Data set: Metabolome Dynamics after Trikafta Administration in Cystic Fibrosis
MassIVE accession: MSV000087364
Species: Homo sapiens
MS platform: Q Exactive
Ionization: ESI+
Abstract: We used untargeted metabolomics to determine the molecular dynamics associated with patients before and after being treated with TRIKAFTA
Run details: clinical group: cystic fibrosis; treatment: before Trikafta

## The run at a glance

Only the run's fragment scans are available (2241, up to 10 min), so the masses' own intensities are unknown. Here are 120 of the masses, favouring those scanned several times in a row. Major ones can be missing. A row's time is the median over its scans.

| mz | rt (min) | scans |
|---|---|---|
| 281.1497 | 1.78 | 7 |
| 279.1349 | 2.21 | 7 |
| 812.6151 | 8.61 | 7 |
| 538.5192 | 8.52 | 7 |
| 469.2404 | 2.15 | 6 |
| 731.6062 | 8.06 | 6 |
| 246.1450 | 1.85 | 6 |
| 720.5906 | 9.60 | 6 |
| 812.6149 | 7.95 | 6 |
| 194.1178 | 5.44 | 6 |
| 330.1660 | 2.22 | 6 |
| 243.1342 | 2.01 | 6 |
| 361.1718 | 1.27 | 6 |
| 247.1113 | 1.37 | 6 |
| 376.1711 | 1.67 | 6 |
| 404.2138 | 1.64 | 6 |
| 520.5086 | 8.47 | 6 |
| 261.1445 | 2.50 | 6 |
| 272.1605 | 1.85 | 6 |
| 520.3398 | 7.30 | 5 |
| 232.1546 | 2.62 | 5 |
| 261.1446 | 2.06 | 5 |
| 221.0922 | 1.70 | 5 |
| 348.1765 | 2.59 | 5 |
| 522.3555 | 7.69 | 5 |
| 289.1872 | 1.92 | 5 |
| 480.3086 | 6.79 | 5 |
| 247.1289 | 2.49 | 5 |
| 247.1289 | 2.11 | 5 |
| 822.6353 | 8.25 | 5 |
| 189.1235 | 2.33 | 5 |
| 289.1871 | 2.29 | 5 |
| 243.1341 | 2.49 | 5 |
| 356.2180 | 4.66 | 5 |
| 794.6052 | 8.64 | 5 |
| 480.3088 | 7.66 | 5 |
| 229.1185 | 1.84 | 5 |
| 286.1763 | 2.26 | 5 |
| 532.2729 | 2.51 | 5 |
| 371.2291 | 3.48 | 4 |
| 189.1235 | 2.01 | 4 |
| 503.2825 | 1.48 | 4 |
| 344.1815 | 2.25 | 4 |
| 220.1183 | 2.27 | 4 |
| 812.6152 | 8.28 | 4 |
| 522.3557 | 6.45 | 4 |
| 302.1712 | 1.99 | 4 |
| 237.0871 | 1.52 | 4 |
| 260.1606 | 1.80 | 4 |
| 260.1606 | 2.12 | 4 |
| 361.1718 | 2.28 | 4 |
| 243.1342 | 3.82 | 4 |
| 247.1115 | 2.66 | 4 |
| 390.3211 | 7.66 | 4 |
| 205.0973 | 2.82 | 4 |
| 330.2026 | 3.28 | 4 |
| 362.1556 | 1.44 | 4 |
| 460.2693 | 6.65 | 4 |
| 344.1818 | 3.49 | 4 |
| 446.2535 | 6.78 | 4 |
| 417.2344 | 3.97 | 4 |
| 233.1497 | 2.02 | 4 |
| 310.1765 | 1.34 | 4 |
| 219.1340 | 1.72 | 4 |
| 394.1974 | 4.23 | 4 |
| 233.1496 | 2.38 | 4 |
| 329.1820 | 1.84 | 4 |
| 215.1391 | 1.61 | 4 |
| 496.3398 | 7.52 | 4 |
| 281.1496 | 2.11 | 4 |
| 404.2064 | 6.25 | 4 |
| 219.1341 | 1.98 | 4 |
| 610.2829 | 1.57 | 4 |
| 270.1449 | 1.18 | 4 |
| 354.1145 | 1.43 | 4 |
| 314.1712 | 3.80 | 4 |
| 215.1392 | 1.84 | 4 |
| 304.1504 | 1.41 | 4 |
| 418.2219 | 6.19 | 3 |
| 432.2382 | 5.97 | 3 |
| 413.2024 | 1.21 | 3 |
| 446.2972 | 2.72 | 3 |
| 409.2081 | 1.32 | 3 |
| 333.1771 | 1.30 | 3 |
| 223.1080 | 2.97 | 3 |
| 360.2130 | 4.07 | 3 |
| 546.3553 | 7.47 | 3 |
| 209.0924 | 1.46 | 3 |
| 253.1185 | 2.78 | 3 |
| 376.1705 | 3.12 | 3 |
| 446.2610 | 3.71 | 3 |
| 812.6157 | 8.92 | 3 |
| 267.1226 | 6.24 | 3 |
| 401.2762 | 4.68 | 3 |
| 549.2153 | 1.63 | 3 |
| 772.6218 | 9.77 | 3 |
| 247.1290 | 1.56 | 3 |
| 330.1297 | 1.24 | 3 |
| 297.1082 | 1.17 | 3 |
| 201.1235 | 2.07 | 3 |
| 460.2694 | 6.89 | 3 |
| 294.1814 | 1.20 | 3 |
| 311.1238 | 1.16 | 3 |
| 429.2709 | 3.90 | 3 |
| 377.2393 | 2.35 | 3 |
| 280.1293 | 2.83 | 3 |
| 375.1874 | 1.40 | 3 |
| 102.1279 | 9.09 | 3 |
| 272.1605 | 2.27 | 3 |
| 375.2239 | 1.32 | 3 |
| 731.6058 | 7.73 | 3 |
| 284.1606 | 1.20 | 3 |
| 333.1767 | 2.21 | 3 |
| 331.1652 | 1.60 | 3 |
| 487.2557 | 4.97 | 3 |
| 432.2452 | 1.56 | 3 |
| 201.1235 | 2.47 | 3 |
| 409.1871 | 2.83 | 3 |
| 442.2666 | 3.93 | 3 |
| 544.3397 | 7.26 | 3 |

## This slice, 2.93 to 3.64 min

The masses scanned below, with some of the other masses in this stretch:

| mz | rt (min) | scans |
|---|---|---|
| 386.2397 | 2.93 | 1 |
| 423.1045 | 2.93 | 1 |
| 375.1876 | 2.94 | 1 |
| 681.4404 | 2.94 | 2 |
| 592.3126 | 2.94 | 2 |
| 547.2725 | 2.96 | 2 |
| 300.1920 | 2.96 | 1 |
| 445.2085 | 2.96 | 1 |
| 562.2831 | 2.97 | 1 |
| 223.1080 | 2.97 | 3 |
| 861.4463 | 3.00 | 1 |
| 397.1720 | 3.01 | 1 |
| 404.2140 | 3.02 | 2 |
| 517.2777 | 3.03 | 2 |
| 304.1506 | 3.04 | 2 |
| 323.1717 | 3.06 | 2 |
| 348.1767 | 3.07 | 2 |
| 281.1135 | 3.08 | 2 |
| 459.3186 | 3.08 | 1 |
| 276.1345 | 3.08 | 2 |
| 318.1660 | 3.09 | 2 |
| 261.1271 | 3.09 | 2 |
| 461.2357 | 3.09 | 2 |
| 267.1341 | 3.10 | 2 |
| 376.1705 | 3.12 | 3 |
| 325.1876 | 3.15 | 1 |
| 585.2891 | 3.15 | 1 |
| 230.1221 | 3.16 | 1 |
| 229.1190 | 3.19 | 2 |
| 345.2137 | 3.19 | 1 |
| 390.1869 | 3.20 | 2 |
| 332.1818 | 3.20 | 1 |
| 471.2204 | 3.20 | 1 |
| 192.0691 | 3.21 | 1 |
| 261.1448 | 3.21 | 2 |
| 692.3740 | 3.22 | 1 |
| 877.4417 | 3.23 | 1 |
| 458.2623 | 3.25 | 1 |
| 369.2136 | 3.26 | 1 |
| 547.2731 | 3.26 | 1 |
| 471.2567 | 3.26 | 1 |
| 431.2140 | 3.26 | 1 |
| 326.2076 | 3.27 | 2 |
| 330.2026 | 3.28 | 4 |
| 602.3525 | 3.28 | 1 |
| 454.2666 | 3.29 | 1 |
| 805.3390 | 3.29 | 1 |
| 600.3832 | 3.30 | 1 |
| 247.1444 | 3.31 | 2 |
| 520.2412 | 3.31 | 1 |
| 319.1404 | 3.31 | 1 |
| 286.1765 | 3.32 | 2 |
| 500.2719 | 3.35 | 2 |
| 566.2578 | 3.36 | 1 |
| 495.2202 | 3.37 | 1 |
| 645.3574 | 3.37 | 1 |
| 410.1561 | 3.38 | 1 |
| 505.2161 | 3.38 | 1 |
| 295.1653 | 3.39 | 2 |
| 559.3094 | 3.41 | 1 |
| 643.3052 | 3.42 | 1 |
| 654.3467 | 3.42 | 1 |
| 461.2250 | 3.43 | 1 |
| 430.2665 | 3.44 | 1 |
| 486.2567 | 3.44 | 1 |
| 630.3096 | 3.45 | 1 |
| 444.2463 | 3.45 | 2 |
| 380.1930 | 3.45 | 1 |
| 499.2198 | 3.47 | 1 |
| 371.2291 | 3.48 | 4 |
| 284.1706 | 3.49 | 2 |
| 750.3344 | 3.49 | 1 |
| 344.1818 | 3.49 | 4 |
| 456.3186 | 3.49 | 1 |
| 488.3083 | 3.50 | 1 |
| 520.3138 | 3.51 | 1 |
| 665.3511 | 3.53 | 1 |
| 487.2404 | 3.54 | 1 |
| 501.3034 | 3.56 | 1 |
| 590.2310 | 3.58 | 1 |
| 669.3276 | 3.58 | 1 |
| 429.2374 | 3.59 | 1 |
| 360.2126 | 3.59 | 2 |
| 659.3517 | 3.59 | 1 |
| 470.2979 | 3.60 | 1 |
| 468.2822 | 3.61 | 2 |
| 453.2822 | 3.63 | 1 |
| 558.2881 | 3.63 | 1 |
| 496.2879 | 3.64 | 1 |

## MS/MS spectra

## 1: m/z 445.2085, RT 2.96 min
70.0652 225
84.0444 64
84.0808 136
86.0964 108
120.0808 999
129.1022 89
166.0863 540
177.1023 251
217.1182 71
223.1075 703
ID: The ion is C22H29N4O6+. Class: Carboxylic acids and derivatives.
Fragment ions: 223.1075 C11H15N2O3+; 217.1182 C9H17N2O4+; 177.1023 C10H13N2O+; 166.0863 C9H12NO2+; 129.1022 C6H13N2O+; 120.0808 C8H10N+; 86.0964 C5H12N+; 84.0808 C5H10N+; 84.0444 C4H6NO+; 70.0652 C4H8N+

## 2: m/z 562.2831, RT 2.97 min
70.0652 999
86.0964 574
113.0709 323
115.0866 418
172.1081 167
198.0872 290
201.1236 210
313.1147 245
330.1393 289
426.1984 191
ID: Best ion formula, uncertain: C25H41N5NaO8+. This ion alone may not settle the call.
Fragment ions: 201.1236 C9H17N2O3+; 198.0872 C8H12N3O3+; 172.1081 C7H14N3O2+; 115.0866 C5H11N2O+; 113.0709 C5H9N2O+; 86.0964 C5H12N+; 70.0652 C4H8N+

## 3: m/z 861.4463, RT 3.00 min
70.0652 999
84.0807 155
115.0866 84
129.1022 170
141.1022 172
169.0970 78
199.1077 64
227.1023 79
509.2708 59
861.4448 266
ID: C39H61N10O12+; most likely C39H60N10O12 as [M+H]+. No structure assigned.
Fragment ions: 861.4448 C39H61N10O12+ precursor; 227.1023 C10H15N2O4+; 199.1077 C9H15N2O3+; 169.0970 C8H13N2O2+; 141.1022 C7H13N2O+; 129.1022 C6H13N2O+; 115.0866 C5H11N2O+; 84.0807 C5H10N+; 70.0652 C4H8N+

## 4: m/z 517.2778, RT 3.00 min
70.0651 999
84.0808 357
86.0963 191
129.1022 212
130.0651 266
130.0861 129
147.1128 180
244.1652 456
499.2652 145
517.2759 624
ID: C25H37N6O6+; most likely C25H36N6O6 as [M+H]+. No structure assigned.
Fragment ions: 517.2759 C25H37N6O6+ precursor; 499.2652 C25H35N6O5+; 244.1652 C11H22N3O3+; 147.1128 C6H15N2O2+; 130.0861 C6H12NO2+; 130.0651 C9H8N+; 129.1022 C6H13N2O+; 86.0963 C5H12N+; 84.0808 C5H10N+; 70.0651 C4H8N+
Chance of each structure for C25H36N6O6 [M+H]+: NCCCCC(NC(=O)C1CCCN1C(=O)C(CO)NC(=O)C(N)Cc1c[nH]c2ccccc12)C(=O)O (in silico) (0.20); not listed (0.80)

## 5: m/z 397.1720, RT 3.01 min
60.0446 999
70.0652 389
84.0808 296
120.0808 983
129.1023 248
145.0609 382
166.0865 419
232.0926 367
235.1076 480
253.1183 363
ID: C17H25N4O7+; most likely C17H24N4O7 as [M+H]+. No structure assigned. Class: Polypeptides.
Fragment ions: 253.1183 C12H17N2O4+; 235.1076 C12H15N2O3+; 232.0926 C8H14N3O5+; 166.0865 C9H12NO2+; 145.0609 C5H9N2O3+; 129.1023 C6H13N2O+; 120.0808 C8H10N+; 84.0808 C5H10N+; 70.0652 C4H8N+; 60.0446 C2H6NO+
Chance of each structure for C17H24N4O7 [M+H]+: NC(CO)C(=O)NCC(=O)NC(CO)C(=O)NC(Cc1ccccc1)C(=O)O (in silico) (0.19); NCC(=O)NC(CO)C(=O)NC(CO)C(=O)NC(Cc1ccccc1)C(=O)O (0.09); not listed (0.72)

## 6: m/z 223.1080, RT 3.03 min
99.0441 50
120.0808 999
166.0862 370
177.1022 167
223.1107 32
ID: The ion is C11H15N2O3+.
Fragment ions: 177.1022 C10H13N2O+; 166.0862 C9H12NO2+; 120.0808 C8H10N+; 99.0441 C5H7O2+

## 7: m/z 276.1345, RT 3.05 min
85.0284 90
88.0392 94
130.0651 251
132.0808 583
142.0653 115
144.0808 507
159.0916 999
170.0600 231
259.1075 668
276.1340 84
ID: Likely tryptophylalanine, CC(NC(=O)C(N)Cc1c[nH]c2ccccc12)C(=O)O or a close isomer (C14H17N3O3, [M+H]+).
Fragment ions: 276.1340 C14H18N3O3+ precursor; 259.1075 C14H15N2O3+; 170.0600 C11H8NO+; 159.0916 C10H11N2+; 144.0808 C10H10N+; 142.0653 C10H8N+; 132.0808 C9H10N+; 130.0651 C9H8N+; 88.0392 C3H6NO2+; 85.0284 C4H5O2+

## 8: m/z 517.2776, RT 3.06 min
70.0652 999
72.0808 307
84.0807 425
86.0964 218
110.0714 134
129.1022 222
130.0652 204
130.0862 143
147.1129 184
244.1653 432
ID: Low-mass fragments fit 147.1129 C6H15N2O2+, 130.0862 C6H12NO2+, 130.0652 C9H8N+, 129.1022 C6H13N2O+, 110.0714 C5H8N3+, 86.0964 C5H12N+, 84.0807 C5H10N+, 72.0808 C4H10N+, 70.0652 C4H8N+. Often a marker: 130.0652 (indole methylene), 86.0964 (leucine or isoleucine immonium), 84.0807 (lysine or pipecolate immonium); isomers are possible. Tentative formulas, best first: C25H37N6O6+ 0.16.

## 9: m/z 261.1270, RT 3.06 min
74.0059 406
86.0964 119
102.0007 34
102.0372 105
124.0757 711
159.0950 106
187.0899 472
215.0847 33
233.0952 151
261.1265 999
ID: Best ion formula, uncertain: C11H21N2O3S+. This scan alone may not settle the call.
Fragment ions: 261.1265 C11H21N2O3S+ precursor; 233.0952 C9H17N2O3S+; 215.0847 C9H15N2O2S+; 187.0899 C8H15N2OS+; 159.0950 C7H15N2S+; 124.0757 C7H10NO+; 102.0372 C4H8NS+; 102.0007 C3H4NOS+; 86.0964 C5H12N+; 74.0059 C2H4NS+

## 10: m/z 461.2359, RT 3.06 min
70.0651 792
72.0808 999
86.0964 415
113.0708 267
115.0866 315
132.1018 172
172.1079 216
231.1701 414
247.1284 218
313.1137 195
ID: C18H33N6O8+; most likely C18H32N6O8 as [M+H]+. No structure assigned. This scan alone may not settle the call.
Fragment ions: 313.1137 C12H17N4O6+; 247.1284 C10H19N2O5+; 231.1701 C11H23N2O3+; 172.1079 C7H14N3O2+; 132.1018 C6H14NO2+; 115.0866 C5H11N2O+; 113.0708 C5H9N2O+; 86.0964 C5H12N+; 72.0808 C4H10N+; 70.0651 C4H8N+

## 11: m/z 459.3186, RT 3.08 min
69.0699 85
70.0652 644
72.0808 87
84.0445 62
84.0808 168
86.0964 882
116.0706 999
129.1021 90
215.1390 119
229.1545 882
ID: Best ion formula, uncertain: C22H43N4O6+. This spectrum alone may not be enough to confirm it.
Fragment ions: 229.1545 C11H21N2O3+; 215.1390 C10H19N2O3+; 129.1021 C6H13N2O+; 116.0706 C5H10NO2+; 86.0964 C5H12N+; 84.0808 C5H10N+; 84.0445 C4H6NO+; 72.0808 C4H10N+; 70.0652 C4H8N+; 69.0699 C5H9+

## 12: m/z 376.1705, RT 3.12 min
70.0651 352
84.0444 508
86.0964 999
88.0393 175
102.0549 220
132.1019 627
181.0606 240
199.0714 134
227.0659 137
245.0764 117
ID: [M+H]+ of C15H25N3O8; a weak lead is Glu-Asp-Ile, CCC(C)C(NC(=O)C(CC(=O)O)NC(=O)C(N)CCC(=O)O)C(=O)O or something close to it. Class: Polypeptides.
Fragment ions: 245.0764 C9H13N2O6+; 227.0659 C9H11N2O5+; 199.0714 C8H11N2O4+; 181.0606 C8H9N2O3+; 132.1019 C6H14NO2+; 102.0549 C4H8NO2+; 88.0393 C3H6NO2+; 86.0964 C5H12N+; 84.0444 C4H6NO+; 70.0651 C4H8N+
Chance of each structure for C15H25N3O8 [M+H]+: Glu-Asp-Ile, CCC(C)C(NC(=O)C(CC(=O)O)NC(=O)C(N)CCC(=O)O)C(=O)O (0.28); Glu-Asp-Leu, CC(C)CC(NC(=O)C(CC(=O)O)NC(=O)C(N)CCC(=O)O)C(=O)O (0.05); not listed (0.67)

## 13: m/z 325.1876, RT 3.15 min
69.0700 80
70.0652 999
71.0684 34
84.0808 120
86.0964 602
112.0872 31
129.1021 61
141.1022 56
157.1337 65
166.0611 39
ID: Low-mass fragments fit 157.1337 C8H17N2O+, 141.1022 C7H13N2O+, 129.1021 C6H13N2O+, 86.0964 C5H12N+, 84.0808 C5H10N+, 70.0652 C4H8N+, 69.0700 C5H9+. Often a marker: 86.0964 (leucine or isoleucine immonium), 70.0652 (proline immonium); isomers are possible. Tentative formulas, best first: C15H25N4O4+ 0.17.

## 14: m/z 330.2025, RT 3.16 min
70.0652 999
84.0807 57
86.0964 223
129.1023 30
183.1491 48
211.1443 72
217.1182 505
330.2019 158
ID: [M+H]+ of C15H27N3O5; a weak lead is Ile-Pro-Thr, CCC(C)C(N)C(=O)N1CCCC1C(=O)NC(C(=O)O)C(C)O or something close to it. Class: Carboxylic acids and derivatives.
Fragment ions: 330.2019 C15H28N3O5+ precursor; 217.1182 C9H17N2O4+; 211.1443 C11H19N2O2+; 183.1491 C10H19N2O+; 86.0964 C5H12N+; 84.0807 C5H10N+; 70.0652 C4H8N+

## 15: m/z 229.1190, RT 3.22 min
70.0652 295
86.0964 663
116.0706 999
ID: Best ion formula, uncertain: C10H17N2O4+.
Fragment ions: 116.0706 C5H10NO2+; 86.0964 C5H12N+; 70.0652 C4H8N+

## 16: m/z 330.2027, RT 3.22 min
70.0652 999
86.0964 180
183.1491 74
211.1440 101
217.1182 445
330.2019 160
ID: [M+H]+ of C15H27N3O5; a weak lead is Ile-Pro-Thr, CCC(C)C(N)C(=O)N1CCCC1C(=O)NC(C(=O)O)C(C)O or something close to it.
Fragment ions: 330.2019 C15H28N3O5+ precursor; 217.1182 C9H17N2O4+; 211.1440 C11H19N2O2+; 183.1491 C10H19N2O+; 86.0964 C5H12N+; 70.0652 C4H8N+

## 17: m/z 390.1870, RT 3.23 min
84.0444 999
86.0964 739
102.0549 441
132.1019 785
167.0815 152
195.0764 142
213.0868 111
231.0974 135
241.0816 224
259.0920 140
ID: [M+H]+ of C16H27N3O8; a weak lead is Glu-Glu-Leu, CC(C)CC(NC(=O)C(CCC(=O)O)NC(=O)C(N)CCC(=O)O)C(=O)O or something close to it.
Fragment ions: 259.0920 C10H15N2O6+; 241.0816 C10H13N2O5+; 231.0974 C9H15N2O5+; 213.0868 C9H13N2O4+; 195.0764 C9H11N2O3+; 167.0815 C8H11N2O2+; 132.1019 C6H14NO2+; 102.0549 C4H8NO2+; 86.0964 C5H12N+; 84.0444 C4H6NO+
Chance of each structure for C16H27N3O8 [M+H]+: Glu-Glu-Leu, CC(C)CC(NC(=O)C(CCC(=O)O)NC(=O)C(N)CCC(=O)O)C(=O)O (0.34); Glu-Glu-Ile, CCC(C)C(NC(=O)C(CCC(=O)O)NC(=O)C(N)CCC(=O)O)C(=O)O (0.10); not listed (0.56)

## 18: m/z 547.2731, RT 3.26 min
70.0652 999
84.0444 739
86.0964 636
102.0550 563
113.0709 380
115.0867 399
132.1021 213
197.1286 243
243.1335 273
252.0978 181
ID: C22H39N6O10+; most likely C22H38N6O10 as [M+H]+. No structure assigned. Class: Carboxylic acids and derivatives. This scan alone may not settle the call.
Fragment ions: 252.0978 C11H14N3O4+; 243.1335 C11H19N2O4+; 197.1286 C10H17N2O2+; 132.1021 C6H14NO2+; 115.0867 C5H11N2O+; 113.0709 C5H9N2O+; 102.0550 C4H8NO2+; 86.0964 C5H12N+; 84.0444 C4H6NO+; 70.0652 C4H8N+
Chance of each structure for C22H38N6O10 [M+H]+: CC(C)CC(NC(=O)C(N)CO)C(=O)NC(CCC(N)=O)C(=O)NC(CCC(=O)O)C(=O)NC(C)C(=O)O (in silico) (0.14); not listed (0.86)

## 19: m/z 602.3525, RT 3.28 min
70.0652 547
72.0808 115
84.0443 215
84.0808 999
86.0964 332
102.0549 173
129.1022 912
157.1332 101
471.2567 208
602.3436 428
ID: Low-mass fragments fit 157.1332 C8H17N2O+, 129.1022 C6H13N2O+, 102.0549 C4H8NO2+, 86.0964 C5H12N+, 84.0808 C5H10N+, 84.0443 C4H6NO+, 72.0808 C4H10N+, 70.0652 C4H8N+. Often a marker: 86.0964 (leucine or isoleucine immonium), 84.0808 (lysine or pipecolate immonium), 84.0443 (glutamate or glutamine fragment); isomers are possible.

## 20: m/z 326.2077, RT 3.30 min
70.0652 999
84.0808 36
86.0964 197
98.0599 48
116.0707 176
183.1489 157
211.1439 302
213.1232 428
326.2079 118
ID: [M+H]+ of C16H27N3O4; a weak lead is Ile-Pro-Pro, CCC(C)C(N)C(=O)N1CCCC1C(=O)N1CCCC1C(=O)O or something close to it.
Fragment ions: 326.2079 C16H28N3O4+ precursor; 213.1232 C10H17N2O3+; 211.1439 C11H19N2O2+; 183.1489 C10H19N2O+; 116.0707 C5H10NO2+; 98.0599 C5H8NO+; 86.0964 C5H12N+; 70.0652 C4H8N+

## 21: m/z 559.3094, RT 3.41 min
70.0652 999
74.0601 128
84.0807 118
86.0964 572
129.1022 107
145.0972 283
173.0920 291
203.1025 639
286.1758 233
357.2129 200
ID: C24H43N6O9+; most likely C24H42N6O9 as [M+H]+. No structure assigned.
Fragment ions: 286.1758 C13H24N3O4+; 203.1025 C8H15N2O4+; 173.0920 C7H13N2O3+; 145.0972 C6H13N2O2+; 129.1022 C6H13N2O+; 86.0964 C5H12N+; 84.0807 C5H10N+; 74.0601 C3H8NO+; 70.0652 C4H8N+
Chance of each structure for C24H42N6O9 [M+H]+: CC(C)CC(NC(=O)C(C)NC(=O)C(N)C(C)O)C(=O)NC(C)C(=O)N1CCCC1C(=O)NC(CO)C(=O)O (in silico) (0.11); not listed (0.89)

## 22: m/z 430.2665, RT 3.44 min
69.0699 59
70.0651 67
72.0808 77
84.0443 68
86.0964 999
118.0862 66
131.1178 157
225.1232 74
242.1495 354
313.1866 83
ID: C19H36N5O6+; most likely C19H35N5O6 as [M+H]+. No structure assigned.
Fragment ions: 313.1866 C14H25N4O4+; 242.1495 C11H20N3O3+; 225.1232 C11H17N2O3+; 131.1178 C6H15N2O+; 118.0862 C5H12NO2+; 86.0964 C5H12N+; 84.0443 C4H6NO+; 72.0808 C4H10N+; 70.0651 C4H8N+; 69.0699 C5H9+
Chance of each structure for C19H35N5O6 [M+H]+: CC(C)CC(N)C(=O)NC(CCC(N)=O)C(=O)NC(C)C(=O)NC(C(=O)O)C(C)C (0.24); CCC(C)C(N)C(=O)NC(CCC(N)=O)C(=O)NC(C)C(=O)NC(C(=O)O)C(C)C (in silico) (0.15); not listed (0.61)

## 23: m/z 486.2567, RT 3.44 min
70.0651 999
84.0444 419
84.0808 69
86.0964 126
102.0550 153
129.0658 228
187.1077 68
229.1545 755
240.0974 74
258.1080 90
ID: The ion is C21H36N5O8+.
Fragment ions: 258.1080 C10H16N3O5+; 240.0974 C10H14N3O4+; 229.1545 C11H21N2O3+; 187.1077 C8H15N2O3+; 129.0658 C5H9N2O2+; 102.0550 C4H8NO2+; 86.0964 C5H12N+; 84.0808 C5H10N+; 84.0444 C4H6NO+; 70.0651 C4H8N+

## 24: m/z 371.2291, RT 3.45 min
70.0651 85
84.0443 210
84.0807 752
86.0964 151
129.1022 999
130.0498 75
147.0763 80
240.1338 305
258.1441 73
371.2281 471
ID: The ion is C17H31N4O5+.
Fragment ions: 371.2281 C17H31N4O5+ precursor; 258.1441 C11H20N3O4+; 240.1338 C11H18N3O3+; 147.0763 C5H11N2O3+; 130.0498 C5H8NO3+; 129.1022 C6H13N2O+; 86.0964 C5H12N+; 84.0807 C5H10N+; 84.0443 C4H6NO+; 70.0651 C4H8N+
Chance of each structure: Glu-Lys-Leu, CC(C)CC(NC(=O)C(CCCCN)NC(=O)C(N)CCC(=O)O)C(=O)O as [M+H-H2O]+ (0.06); CC(C)CC(NC(=O)C(CCCCN)NC(=O)C1CCC(=O)N1)C(=O)O as [M+H]+ (in silico) (0.04); Glu-Lys-Ile, CCC(C)C(NC(=O)C(CCCCN)NC(=O)C(N)CCC(=O)O)C(=O)O as [M+H-H2O]+ (0.04); not listed (0.86)

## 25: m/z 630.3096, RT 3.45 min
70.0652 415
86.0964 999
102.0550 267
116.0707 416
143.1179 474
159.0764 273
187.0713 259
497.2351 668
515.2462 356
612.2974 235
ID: C26H44N7O11+; most likely C26H43N7O11 as [M+H]+. No structure assigned.
Fragment ions: 612.2974 C26H42N7O10+; 515.2462 C21H35N6O9+; 497.2351 C21H33N6O8+; 187.0713 C7H11N2O4+; 159.0764 C6H11N2O3+; 143.1179 C7H15N2O+; 116.0707 C5H10NO2+; 102.0550 C4H8NO2+; 86.0964 C5H12N+; 70.0652 C4H8N+

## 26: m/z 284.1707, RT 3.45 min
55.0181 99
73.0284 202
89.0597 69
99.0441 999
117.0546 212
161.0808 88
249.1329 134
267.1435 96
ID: The ion is C11H26NO7+.
Fragment ions: 267.1435 C11H23O7+; 249.1329 C11H21O6+; 117.0546 C5H9O3+; 99.0441 C5H7O2+; 89.0597 C4H9O2+; 73.0284 C3H5O2+; 55.0181 C3H3O+

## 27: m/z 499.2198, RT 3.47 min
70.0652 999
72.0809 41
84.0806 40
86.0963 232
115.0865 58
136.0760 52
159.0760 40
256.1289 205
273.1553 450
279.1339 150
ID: Low-mass fragments fit 136.0760 C8H10NO+, 115.0865 C5H11N2O+, 86.0963 C5H12N+, 70.0652 C4H8N+. Often a marker: 86.0963 (leucine or isoleucine immonium), 70.0652 (proline immonium); isomers are possible.

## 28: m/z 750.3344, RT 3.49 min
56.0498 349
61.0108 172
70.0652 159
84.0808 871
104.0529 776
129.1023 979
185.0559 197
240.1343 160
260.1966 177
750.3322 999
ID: C30H52N7O13S+; most likely C30H51N7O13S as [M+H]+. No structure assigned.
Fragment ions: 750.3322 C30H52N7O13S+ precursor; 260.1966 C12H26N3O3+; 240.1343 C11H18N3O3+; 185.0559 C7H9N2O4+; 129.1023 C6H13N2O+; 104.0529 C4H10NS+; 84.0808 C5H10N+; 70.0652 C4H8N+; 61.0108 C2H5S+; 56.0498 C3H6N+

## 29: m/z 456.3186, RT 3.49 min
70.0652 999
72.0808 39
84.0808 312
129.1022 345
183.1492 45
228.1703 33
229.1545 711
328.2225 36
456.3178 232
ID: C22H42N5O5+; most likely C22H41N5O5 as [M+H]+. No structure assigned. Class: Carboxylic acids and derivatives.
Fragment ions: 456.3178 C22H42N5O5+ precursor; 229.1545 C11H21N2O3+; 183.1492 C10H19N2O+; 129.1022 C6H13N2O+; 84.0808 C5H10N+; 70.0652 C4H8N+
Chance of each structure for C22H41N5O5 [M+H]+: CC(C)CC(NC(=O)C1CCCN1C(=O)C(NC(=O)C(N)CCCCN)C(C)C)C(=O)O (in silico) (0.07); CCC(C)C(NC(=O)C1CCCN1C(=O)C(NC(=O)C(N)CCCCN)C(C)C)C(=O)O (in silico) (0.05); not listed (0.88)

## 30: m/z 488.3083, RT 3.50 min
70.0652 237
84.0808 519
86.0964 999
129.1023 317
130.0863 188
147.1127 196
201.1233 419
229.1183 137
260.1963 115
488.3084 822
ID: C22H42N5O7+; most likely C22H41N5O7 as [M+H]+. No structure assigned.
Fragment ions: 488.3084 C22H42N5O7+ precursor; 260.1963 C12H26N3O3+; 229.1183 C10H17N2O4+; 201.1233 C9H17N2O3+; 147.1127 C6H15N2O2+; 130.0863 C6H12NO2+; 129.1023 C6H13N2O+; 86.0964 C5H12N+; 84.0808 C5H10N+; 70.0652 C4H8N+

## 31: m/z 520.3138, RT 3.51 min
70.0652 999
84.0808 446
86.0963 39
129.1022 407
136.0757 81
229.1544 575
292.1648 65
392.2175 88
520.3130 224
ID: C26H42N5O6+; most likely C26H41N5O6 as [M+H]+. No structure assigned.
Fragment ions: 520.3130 C26H42N5O6+ precursor; 392.2175 C20H30N3O5+; 292.1648 C15H22N3O3+; 229.1544 C11H21N2O3+; 136.0757 C8H10NO+; 129.1022 C6H13N2O+; 84.0808 C5H10N+; 70.0652 C4H8N+
Chance of each structure for C26H41N5O6 [M+H]+: CCC(C)C(NC(=O)C1CCCN1C(=O)C(Cc1ccc(O)cc1)NC(=O)C(N)CCCCN)C(=O)O (in silico) (0.11); CC(C)CC(NC(=O)C1CCCN1C(=O)C(Cc1ccc(O)cc1)NC(=O)C(N)CCCCN)C(=O)O (in silico) (0.09); not listed (0.80)

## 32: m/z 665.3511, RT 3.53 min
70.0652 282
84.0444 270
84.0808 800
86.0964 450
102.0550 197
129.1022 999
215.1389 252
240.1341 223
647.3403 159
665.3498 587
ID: C31H49N6O10+; most likely C31H48N6O10 as [M+H]+. No structure assigned.
Fragment ions: 665.3498 C31H49N6O10+ precursor; 647.3403 C31H47N6O9+; 240.1341 C11H18N3O3+; 215.1389 C10H19N2O3+; 129.1022 C6H13N2O+; 102.0550 C4H8NO2+; 86.0964 C5H12N+; 84.0808 C5H10N+; 84.0444 C4H6NO+; 70.0652 C4H8N+
Chance of each structure for C31H48N6O10 [M+H]+: CCC(C)C(NC(=O)C(N)CCC(=O)O)C(=O)NC(CCC(=O)O)C(=O)NC(CCCCN)C(=O)NC(Cc1ccccc1)C(=O)O (in silico) (0.21); not listed (0.79)

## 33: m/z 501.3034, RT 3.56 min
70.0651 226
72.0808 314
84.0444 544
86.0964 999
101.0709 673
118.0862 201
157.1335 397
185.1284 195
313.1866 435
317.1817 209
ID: C22H41N6O7+; most likely C22H40N6O7 as [M+H]+. No structure assigned.
Fragment ions: 317.1817 C13H25N4O5+; 313.1866 C14H25N4O4+; 185.1284 C9H17N2O2+; 157.1335 C8H17N2O+; 118.0862 C5H12NO2+; 101.0709 C4H9N2O+; 86.0964 C5H12N+; 84.0444 C4H6NO+; 72.0808 C4H10N+; 70.0651 C4H8N+
Chance of each structure for C22H40N6O7 [M+H]+: CCC(C)C(NC(=O)C(C)N)C(=O)NC(CCC(N)=O)C(=O)NC(C)C(=O)NC(C(=O)O)C(C)C (0.16); CC(C)CC(NC(=O)C(C)N)C(=O)NC(CCC(N)=O)C(=O)NC(C)C(=O)NC(C(=O)O)C(C)C (in silico) (0.06); not listed (0.78)

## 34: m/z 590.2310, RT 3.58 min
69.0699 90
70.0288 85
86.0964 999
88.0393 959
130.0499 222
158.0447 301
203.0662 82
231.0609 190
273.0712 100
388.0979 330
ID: C23H36N5O13+; most likely C23H35N5O13 as [M+H]+. No structure assigned. Class: Carboxylic acids and derivatives.
Fragment ions: 388.0979 C14H18N3O10+; 273.0712 C10H13N2O7+; 231.0609 C8H11N2O6+; 203.0662 C7H11N2O5+; 158.0447 C6H8NO4+; 130.0499 C5H8NO3+; 88.0393 C3H6NO2+; 86.0964 C5H12N+; 70.0288 C3H4NO+; 69.0699 C5H9+
Chance of each structure for C23H35N5O13 [M+H]+: CCC(C)C(NC(=O)C(CC(=O)O)NC(=O)C(CC(=O)O)NC(=O)C(CC(=O)O)NC(C)=O)C(=O)NC(C)C(=O)O (in silico) (0.19); not listed (0.81)

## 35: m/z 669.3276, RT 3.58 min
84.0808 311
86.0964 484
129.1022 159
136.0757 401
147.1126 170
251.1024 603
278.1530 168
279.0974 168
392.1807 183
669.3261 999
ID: C30H49N6O9S+; most likely C30H48N6O9S as [M+H]+. No structure assigned.
Fragment ions: 669.3261 C30H49N6O9S+ precursor; 279.0974 C13H15N2O5+; 251.1024 C12H15N2O4+; 147.1126 C6H15N2O2+; 136.0757 C8H10NO+; 129.1022 C6H13N2O+; 86.0964 C5H12N+; 84.0808 C5H10N+
Chance of each structure for C30H48N6O9S [M+H]+: CSCCC(NC(=O)C(CC(C)C)NC(=O)C(Cc1ccc(O)cc1)NC(=O)C(N)CC(=O)O)C(=O)NC(CCCCN)C(=O)O (in silico) (0.15); CCC(C)C(NC(=O)C(Cc1ccc(O)cc1)NC(=O)C(N)CC(=O)O)C(=O)NC(CCSC)C(=O)NC(CCCCN)C(=O)O (in silico) (0.07); not listed (0.78)

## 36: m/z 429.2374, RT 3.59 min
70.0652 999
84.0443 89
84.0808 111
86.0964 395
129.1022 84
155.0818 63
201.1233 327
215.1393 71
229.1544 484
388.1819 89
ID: Low-mass fragments fit 155.0818 C7H11N2O2+, 129.1022 C6H13N2O+, 86.0964 C5H12N+, 84.0808 C5H10N+, 84.0443 C4H6NO+, 70.0652 C4H8N+. Often a marker: 86.0964 (leucine or isoleucine immonium), 70.0652 (proline immonium); isomers are possible. Tentative formulas, best first: C24H33N2O5+ 0.23.

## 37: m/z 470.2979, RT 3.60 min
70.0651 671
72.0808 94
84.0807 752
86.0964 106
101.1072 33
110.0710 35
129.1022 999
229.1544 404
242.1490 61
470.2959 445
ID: The ion is C22H40N5O6+.
Fragment ions: 470.2959 C22H40N5O6+ precursor; 242.1490 C11H20N3O3+; 229.1544 C11H21N2O3+; 129.1022 C6H13N2O+; 86.0964 C5H12N+; 84.0807 C5H10N+; 72.0808 C4H10N+; 70.0651 C4H8N+

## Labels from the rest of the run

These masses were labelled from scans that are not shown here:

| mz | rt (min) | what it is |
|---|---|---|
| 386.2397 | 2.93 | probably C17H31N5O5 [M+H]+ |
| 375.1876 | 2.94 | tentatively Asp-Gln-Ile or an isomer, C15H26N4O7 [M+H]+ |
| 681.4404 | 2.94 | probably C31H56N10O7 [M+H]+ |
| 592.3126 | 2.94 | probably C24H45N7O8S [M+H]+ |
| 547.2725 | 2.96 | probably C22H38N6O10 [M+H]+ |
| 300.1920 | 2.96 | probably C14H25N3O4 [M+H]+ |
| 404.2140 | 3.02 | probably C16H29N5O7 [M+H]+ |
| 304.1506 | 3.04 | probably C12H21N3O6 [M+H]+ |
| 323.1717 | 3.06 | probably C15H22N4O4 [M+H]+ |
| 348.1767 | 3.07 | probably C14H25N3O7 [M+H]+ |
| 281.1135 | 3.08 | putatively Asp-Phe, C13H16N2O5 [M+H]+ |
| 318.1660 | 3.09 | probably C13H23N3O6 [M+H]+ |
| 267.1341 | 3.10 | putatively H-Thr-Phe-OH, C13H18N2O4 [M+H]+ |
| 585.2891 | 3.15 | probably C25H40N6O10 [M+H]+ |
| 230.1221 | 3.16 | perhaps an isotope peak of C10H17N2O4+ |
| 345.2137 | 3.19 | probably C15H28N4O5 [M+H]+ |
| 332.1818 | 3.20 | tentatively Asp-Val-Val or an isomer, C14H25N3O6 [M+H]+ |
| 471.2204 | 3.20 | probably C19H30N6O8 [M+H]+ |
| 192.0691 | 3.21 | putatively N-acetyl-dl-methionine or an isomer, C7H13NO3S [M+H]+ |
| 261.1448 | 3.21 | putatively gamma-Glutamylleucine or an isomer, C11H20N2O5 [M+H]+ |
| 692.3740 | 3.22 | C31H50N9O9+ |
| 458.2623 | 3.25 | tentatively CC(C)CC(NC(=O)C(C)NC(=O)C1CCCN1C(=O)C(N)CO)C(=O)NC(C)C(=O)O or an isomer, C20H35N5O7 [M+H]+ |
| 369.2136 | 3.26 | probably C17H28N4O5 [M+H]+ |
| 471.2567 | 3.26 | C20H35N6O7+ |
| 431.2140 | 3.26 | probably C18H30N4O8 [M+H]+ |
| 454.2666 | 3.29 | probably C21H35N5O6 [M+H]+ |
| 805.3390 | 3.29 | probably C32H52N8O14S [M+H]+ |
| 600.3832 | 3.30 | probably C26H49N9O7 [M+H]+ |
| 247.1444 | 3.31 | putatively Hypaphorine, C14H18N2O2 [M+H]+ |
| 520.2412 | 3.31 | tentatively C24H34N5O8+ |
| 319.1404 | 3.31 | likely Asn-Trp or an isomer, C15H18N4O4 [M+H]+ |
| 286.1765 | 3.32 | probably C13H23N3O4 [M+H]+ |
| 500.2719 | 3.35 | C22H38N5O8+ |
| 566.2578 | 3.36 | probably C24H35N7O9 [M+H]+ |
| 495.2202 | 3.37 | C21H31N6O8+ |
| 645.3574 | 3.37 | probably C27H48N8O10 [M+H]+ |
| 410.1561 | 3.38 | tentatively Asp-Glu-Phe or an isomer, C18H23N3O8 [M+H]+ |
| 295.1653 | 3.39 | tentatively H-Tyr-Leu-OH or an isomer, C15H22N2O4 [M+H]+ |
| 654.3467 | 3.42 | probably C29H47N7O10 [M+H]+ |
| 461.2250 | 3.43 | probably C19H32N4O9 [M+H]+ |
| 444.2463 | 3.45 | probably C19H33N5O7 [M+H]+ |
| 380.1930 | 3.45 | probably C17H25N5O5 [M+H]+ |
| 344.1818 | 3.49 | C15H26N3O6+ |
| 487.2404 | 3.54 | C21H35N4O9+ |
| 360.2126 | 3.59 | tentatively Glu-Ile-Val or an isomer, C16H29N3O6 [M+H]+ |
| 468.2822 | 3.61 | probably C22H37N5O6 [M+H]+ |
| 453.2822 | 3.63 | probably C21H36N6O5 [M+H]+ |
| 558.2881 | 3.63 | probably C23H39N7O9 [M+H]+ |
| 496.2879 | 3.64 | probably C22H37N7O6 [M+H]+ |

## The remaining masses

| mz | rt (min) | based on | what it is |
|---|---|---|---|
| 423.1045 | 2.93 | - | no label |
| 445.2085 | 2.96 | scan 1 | C22H29N4O6+ |
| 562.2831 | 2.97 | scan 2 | tentatively C25H41N5NaO8+ |
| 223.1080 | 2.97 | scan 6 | C11H15N2O3+ |
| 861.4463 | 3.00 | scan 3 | probably C39H60N10O12 [M+H]+ |
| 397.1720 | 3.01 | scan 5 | probably C17H24N4O7 [M+H]+ |
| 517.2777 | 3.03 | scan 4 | probably C25H36N6O6 [M+H]+ |
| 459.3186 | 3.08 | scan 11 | tentatively C22H43N4O6+ |
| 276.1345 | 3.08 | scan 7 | likely tryptophylalanine or an isomer, C14H17N3O3 [M+H]+ |
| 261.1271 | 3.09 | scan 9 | tentatively C11H21N2O3S+ |
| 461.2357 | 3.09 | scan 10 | probably C18H32N6O8 [M+H]+ |
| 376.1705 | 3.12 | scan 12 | tentatively Glu-Asp-Ile or an isomer, C15H25N3O8 [M+H]+ |
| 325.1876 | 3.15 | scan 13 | no label |
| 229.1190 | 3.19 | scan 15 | tentatively C10H17N2O4+ |
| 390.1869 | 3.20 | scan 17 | tentatively Glu-Glu-Leu or an isomer, C16H27N3O8 [M+H]+ |
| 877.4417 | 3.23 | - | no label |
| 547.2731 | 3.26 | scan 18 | probably C22H38N6O10 [M+H]+ |
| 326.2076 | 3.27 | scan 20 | tentatively Ile-Pro-Pro or an isomer, C16H27N3O4 [M+H]+ |
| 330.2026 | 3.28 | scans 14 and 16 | tentatively Ile-Pro-Thr or an isomer, C15H27N3O5 [M+H]+ |
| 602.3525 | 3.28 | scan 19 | no label |
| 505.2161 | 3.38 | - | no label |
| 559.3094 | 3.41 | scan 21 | probably C24H42N6O9 [M+H]+ |
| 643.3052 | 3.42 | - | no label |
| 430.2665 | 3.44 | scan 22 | probably C19H35N5O6 [M+H]+ |
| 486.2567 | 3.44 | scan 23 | C21H36N5O8+ |
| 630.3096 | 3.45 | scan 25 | probably C26H43N7O11 [M+H]+ |
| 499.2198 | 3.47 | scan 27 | no label |
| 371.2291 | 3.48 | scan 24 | C17H31N4O5+ |
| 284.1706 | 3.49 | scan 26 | C11H26NO7+ |
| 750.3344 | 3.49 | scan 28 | probably C30H51N7O13S [M+H]+ |
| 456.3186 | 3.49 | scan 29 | probably C22H41N5O5 [M+H]+ |
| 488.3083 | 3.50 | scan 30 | probably C22H41N5O7 [M+H]+ |
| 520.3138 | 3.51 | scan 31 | probably C26H41N5O6 [M+H]+ |
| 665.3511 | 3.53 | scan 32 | probably C31H48N6O10 [M+H]+ |
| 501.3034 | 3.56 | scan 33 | probably C22H40N6O7 [M+H]+ |
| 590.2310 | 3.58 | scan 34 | probably C23H35N5O13 [M+H]+ |
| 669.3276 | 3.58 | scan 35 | probably C30H48N6O9S [M+H]+ |
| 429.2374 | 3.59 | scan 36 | no label |
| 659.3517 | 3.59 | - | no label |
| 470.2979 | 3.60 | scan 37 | C22H40N5O6+ |